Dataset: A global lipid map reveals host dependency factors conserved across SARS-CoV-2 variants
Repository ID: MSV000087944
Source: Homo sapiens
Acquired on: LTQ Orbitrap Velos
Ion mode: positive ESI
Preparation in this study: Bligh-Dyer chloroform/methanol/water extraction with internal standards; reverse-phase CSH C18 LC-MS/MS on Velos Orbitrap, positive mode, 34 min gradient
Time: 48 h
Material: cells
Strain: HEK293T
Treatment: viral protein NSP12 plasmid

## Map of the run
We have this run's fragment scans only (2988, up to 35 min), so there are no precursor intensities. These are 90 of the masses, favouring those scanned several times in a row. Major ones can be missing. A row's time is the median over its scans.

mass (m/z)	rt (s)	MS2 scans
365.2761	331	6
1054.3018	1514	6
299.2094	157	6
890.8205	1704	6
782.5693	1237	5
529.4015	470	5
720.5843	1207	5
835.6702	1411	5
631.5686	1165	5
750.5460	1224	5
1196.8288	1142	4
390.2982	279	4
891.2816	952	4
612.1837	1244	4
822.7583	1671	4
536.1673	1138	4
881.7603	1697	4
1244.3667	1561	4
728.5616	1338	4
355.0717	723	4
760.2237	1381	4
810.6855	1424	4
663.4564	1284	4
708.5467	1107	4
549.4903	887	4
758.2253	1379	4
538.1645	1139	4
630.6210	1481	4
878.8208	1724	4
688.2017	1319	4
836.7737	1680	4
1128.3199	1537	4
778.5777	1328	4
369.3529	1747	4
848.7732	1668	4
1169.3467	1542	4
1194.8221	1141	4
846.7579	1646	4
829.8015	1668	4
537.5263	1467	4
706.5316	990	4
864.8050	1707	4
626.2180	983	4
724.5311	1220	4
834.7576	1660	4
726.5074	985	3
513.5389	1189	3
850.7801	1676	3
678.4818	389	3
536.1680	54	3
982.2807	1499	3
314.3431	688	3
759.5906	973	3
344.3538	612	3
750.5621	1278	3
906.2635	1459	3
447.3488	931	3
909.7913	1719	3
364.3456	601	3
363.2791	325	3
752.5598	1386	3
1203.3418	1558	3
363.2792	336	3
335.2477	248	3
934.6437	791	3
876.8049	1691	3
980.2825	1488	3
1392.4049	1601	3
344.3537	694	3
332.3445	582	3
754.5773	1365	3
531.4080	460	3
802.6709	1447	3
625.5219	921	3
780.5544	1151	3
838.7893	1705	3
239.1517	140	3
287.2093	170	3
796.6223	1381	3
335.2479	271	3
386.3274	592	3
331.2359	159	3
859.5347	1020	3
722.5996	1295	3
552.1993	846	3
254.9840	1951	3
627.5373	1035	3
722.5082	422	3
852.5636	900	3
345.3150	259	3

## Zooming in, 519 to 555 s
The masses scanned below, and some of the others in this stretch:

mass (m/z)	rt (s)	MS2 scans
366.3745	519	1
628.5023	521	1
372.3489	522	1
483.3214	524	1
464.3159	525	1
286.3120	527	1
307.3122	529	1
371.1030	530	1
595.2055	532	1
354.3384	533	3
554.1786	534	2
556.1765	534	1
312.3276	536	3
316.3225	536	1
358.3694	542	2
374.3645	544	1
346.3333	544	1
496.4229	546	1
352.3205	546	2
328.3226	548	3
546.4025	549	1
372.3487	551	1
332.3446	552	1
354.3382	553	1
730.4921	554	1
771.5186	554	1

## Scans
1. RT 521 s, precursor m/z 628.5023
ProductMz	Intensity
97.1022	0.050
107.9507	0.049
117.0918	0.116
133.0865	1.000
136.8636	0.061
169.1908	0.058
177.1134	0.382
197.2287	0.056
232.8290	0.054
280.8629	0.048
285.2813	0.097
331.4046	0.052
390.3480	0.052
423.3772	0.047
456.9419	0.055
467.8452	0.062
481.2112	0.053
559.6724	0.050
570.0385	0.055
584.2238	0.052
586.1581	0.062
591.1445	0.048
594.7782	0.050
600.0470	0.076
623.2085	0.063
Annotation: Ion C32H70NO10+, likely [M+NH4]+ of C32H66O10; structure open. (p = 0.95). Class: Organooxygen compounds.
Assigned peaks: 177.1134 C8H17O4+ | 133.0865 C6H13O3+ | 117.0918 C6H13O2+ | 97.1022 C7H13+
Chance of each structure for C32H66O10 [M+NH4]+: CCCCCCCCCCCCCCOCCOCCOCCOCCOCCOCCOCCOCCOCCO 0.38 | CCCCCCCCCCCCOCCCCOCCOCCOCCOCCOCCOCCOCCOCCO 0.06 | something else 0.56

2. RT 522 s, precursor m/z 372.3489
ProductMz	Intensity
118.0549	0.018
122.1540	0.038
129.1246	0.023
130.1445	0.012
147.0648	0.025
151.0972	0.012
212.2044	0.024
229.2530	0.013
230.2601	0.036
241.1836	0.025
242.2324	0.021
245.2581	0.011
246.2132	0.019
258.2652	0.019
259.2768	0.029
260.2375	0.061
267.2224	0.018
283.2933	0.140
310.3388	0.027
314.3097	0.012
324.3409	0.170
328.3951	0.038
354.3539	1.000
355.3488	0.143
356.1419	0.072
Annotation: Ion formula probably C22H46NO3+. This scan alone may not settle the call. Some main peaks are unassigned, so the spectrum may be mixed.

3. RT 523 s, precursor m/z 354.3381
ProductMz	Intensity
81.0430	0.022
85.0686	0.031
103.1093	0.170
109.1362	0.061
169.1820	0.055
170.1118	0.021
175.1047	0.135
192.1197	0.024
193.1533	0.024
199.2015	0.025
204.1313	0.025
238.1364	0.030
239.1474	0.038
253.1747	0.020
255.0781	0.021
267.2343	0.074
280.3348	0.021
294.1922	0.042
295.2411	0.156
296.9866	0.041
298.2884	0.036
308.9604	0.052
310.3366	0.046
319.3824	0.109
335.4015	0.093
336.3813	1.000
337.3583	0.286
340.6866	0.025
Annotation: Ion formula probably C22H44NO2+. Some main peaks are unassigned, so the spectrum may be mixed.

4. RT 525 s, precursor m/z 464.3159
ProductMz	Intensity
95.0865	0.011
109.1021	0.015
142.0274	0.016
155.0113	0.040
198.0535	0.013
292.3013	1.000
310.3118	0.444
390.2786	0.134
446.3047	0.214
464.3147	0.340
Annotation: [M+H]+ of LPE O-18:2, C23H46NO6P. (p = 0.94).
Assigned peaks: 464.3147 C23H47NO6P+ (precursor) | 446.3047 C23H45NO5P+ (H2O lost) | 390.2786 C20H41NO4P+ (C3H6O2 lost) | 310.3118 C20H40NO+ | 292.3013 C20H38N+ | 155.0113 C3H8O5P+

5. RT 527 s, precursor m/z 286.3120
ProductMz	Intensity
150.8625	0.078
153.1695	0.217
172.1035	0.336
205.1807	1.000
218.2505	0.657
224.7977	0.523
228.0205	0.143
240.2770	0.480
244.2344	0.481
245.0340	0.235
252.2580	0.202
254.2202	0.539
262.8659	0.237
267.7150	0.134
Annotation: Composition C18H40NO+; not identified further. This scan alone may not settle the call. Some main peaks are unassigned, so the spectrum may be mixed.

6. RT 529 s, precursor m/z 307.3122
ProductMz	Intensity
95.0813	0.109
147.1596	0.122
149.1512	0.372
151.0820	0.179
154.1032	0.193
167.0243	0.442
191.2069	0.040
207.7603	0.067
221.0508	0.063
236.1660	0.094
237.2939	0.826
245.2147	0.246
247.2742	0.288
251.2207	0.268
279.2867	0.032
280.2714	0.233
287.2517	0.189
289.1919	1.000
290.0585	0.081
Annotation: Ion formula probably C20H39N2+. This scan alone may not settle the call. Some main peaks are unassigned, so the spectrum may be mixed.

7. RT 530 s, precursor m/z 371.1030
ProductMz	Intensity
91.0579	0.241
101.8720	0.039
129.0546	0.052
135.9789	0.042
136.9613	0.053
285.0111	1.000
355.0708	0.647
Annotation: Reads as siloxane background ion. This scan alone may not settle the call. (p = 0.93)

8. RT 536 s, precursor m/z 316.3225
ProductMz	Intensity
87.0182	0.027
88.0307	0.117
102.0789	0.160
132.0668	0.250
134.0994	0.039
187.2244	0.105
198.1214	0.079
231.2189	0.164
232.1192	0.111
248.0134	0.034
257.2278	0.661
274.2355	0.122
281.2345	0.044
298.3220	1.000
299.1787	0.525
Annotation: Ion formula probably C19H42NO2+. Some main peaks are unassigned, so the spectrum may be mixed.

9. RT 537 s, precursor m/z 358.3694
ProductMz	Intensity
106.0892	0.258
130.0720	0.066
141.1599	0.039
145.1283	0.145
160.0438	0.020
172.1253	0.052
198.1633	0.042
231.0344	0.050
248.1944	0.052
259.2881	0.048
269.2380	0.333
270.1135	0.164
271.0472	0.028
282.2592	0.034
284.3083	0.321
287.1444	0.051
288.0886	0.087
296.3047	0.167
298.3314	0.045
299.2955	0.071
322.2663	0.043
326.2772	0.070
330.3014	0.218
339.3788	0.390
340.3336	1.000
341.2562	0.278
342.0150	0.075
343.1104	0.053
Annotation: Ion formula probably C22H48NO2+. Some main peaks are unassigned, so the spectrum may be mixed.

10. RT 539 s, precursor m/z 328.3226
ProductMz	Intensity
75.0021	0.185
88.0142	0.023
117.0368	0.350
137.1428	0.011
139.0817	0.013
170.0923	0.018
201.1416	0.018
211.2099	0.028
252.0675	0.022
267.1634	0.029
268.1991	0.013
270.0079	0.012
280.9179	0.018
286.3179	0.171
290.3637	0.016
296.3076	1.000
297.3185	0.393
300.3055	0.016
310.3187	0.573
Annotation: Ion formula probably C20H42NO2+. Some main peaks are unassigned, so the spectrum may be mixed.

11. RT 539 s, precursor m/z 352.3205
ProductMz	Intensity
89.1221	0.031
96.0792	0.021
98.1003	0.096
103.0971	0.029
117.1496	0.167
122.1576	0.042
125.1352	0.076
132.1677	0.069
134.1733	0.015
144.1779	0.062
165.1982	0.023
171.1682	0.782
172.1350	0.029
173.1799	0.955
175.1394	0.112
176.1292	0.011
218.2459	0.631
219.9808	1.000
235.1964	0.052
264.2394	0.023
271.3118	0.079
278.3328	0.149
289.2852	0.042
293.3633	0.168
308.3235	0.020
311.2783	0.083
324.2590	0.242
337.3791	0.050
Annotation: Ion formula probably C20H43NNaO2+. This ion alone may not settle the call. Some main peaks are unassigned, so the spectrum may be mixed.

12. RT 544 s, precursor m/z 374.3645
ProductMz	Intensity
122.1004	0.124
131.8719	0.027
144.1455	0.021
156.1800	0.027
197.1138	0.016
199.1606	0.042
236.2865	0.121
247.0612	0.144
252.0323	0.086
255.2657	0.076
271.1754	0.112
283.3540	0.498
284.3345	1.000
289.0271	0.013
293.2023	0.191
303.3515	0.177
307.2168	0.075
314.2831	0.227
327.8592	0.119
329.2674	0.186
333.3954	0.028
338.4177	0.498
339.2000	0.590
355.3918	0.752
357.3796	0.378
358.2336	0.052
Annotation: Ion formula probably C22H48NO3+. This scan alone may not settle the call. Some main peaks are unassigned, so the spectrum may be mixed.

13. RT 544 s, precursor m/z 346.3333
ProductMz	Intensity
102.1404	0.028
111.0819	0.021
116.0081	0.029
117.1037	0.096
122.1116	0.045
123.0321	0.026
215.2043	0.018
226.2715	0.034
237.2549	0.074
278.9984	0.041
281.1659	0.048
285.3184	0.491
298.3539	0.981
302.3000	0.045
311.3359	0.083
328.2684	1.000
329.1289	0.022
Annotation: Ion formula probably C20H44NO3+. This scan alone may not settle the call. Some main peaks are unassigned, so the spectrum may be mixed.

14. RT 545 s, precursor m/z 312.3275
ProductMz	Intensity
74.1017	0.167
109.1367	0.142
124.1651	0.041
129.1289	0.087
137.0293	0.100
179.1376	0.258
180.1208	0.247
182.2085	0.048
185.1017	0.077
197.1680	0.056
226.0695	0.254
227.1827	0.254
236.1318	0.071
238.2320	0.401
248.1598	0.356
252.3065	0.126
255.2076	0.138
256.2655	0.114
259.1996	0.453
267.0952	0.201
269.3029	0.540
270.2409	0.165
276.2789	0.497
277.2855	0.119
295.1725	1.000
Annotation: Ion formula probably C20H42NO+. Some main peaks are unassigned, so the spectrum may be mixed.

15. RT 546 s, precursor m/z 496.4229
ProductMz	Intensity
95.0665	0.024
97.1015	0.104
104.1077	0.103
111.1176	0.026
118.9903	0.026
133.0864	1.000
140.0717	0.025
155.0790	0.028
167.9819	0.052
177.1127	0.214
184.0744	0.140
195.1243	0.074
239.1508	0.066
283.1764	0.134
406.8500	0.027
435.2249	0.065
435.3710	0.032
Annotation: [M+NH4]+ of C26H54O7; a weak lead is 3,6,9,12,15,18-Hexaoxadotriacontan-1-ol, CCCCCCCCCCCCCCOCCOCCOCCOCCOCCOCCO or something close to it. (p = 0.50). Class: Organooxygen compounds.
Assigned peaks: 283.1764 C12H27O7+ | 239.1508 C10H23O6+ | 195.1243 C8H19O5+ | 97.1015 C7H13+
Chance of each structure for C26H54O7 [M+NH4]+: 3,6,9,12,15,18-Hexaoxadotriacontan-1-ol, CCCCCCCCCCCCCCOCCOCCOCCOCCOCCOCCO 0.41 | CCCCCCCCCCCCC(C)OCCOCCOCCOCCOCCOCCO (in silico) 0.07 | something else 0.52

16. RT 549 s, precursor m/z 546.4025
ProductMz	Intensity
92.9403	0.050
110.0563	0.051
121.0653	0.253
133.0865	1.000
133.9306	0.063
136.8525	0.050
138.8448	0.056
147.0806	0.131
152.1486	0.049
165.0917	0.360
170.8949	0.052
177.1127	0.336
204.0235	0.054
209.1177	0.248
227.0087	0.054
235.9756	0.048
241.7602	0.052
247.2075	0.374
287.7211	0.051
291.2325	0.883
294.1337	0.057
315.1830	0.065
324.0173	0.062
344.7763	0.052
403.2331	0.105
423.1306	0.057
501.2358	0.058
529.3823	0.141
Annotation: [M+NH4]+ of C29H52O8; a weak lead is CCCCCCCCCc1ccc(OCCOCCOCCOCCOCCOCCOCCO)cc1 or something close to it. (p = 0.51).
Assigned peaks: 291.2325 C19H31O2+ | 247.2075 C17H27O+ | 209.1177 C12H17O3+ | 165.0917 C10H13O2+ | 147.0806 C10H11O+ | 121.0653 C8H9O+
Chance of each structure for C29H52O8 [M+NH4]+: CCCCCCCCCc1ccc(OCCOCCOCCOCCOCCOCCOCCO)cc1 0.21 | CCCCCCC(C)(C)c1ccc(OCCOCCOCCOCCOCCOCCOCCO)cc1 0.17 | something else 0.62

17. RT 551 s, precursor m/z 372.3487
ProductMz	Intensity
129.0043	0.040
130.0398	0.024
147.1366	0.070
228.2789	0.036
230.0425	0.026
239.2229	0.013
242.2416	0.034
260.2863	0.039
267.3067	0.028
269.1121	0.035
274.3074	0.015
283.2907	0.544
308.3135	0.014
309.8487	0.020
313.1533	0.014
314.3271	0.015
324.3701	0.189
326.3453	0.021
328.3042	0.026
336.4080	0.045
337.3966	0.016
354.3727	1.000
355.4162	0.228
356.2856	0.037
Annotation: Ion formula probably C22H46NO3+. Some main peaks are unassigned, so the spectrum may be mixed.

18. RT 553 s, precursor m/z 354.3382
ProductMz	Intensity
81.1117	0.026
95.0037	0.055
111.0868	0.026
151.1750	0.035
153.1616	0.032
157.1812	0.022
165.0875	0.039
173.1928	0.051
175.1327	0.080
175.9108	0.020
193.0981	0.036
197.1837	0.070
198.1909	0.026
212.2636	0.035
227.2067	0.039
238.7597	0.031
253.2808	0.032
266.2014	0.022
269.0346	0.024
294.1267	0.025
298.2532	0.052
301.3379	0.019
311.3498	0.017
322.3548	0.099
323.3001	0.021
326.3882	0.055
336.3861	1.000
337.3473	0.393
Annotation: Ion formula probably C22H44NO2+. Some main peaks are unassigned, so the spectrum may be mixed.

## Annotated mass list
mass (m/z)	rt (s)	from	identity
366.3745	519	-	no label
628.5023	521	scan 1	probably C32H66O10 [M+NH4]+
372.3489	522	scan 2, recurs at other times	tentatively C22H46NO3+ (the spectrum may be mixed) (perhaps background, or a peak's tail)
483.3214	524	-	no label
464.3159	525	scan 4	LPE O-18:2, C23H46NO6P [M+H]+
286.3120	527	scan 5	probably C18H40NO+ (the spectrum may be mixed)
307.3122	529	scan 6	tentatively C20H39N2+ (the spectrum may be mixed)
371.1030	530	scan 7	probably a siloxane background ion
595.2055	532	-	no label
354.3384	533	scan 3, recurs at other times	tentatively C22H44NO2+ (the spectrum may be mixed) (perhaps background, or a peak's tail)
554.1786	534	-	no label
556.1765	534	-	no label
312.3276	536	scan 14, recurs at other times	tentatively C20H42NO+ (the spectrum may be mixed) (perhaps background, or a peak's tail)
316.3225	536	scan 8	tentatively C19H42NO2+ (the spectrum may be mixed)
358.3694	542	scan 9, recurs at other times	tentatively C22H48NO2+ (the spectrum may be mixed) (perhaps background, or a peak's tail)
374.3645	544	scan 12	tentatively C22H48NO3+ (the spectrum may be mixed)
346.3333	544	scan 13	tentatively C20H44NO3+ (the spectrum may be mixed)
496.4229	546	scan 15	tentatively 3,6,9,12,15,18-Hexaoxadotriacontan-1-ol or an isomer, C26H54O7 [M+NH4]+, usually a lab contaminant
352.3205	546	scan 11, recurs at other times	tentatively C20H43NNaO2+ (the spectrum may be mixed) (perhaps background, or a peak's tail)
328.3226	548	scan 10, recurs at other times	tentatively C20H42NO2+ (the spectrum may be mixed) (perhaps background, or a peak's tail)
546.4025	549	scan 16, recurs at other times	tentatively CCCCCCCCCc1ccc(OCCOCCOCCOCCOCCOCCOCCO)cc1 or an isomer, C29H52O8 [M+NH4]+, usually a lab contaminant (perhaps background, or a peak's tail)
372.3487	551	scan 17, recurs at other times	tentatively C22H46NO3+ (the spectrum may be mixed) (perhaps background, or a peak's tail)
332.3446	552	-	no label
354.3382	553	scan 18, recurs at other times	tentatively C22H44NO2+ (the spectrum may be mixed) (perhaps background, or a peak's tail)
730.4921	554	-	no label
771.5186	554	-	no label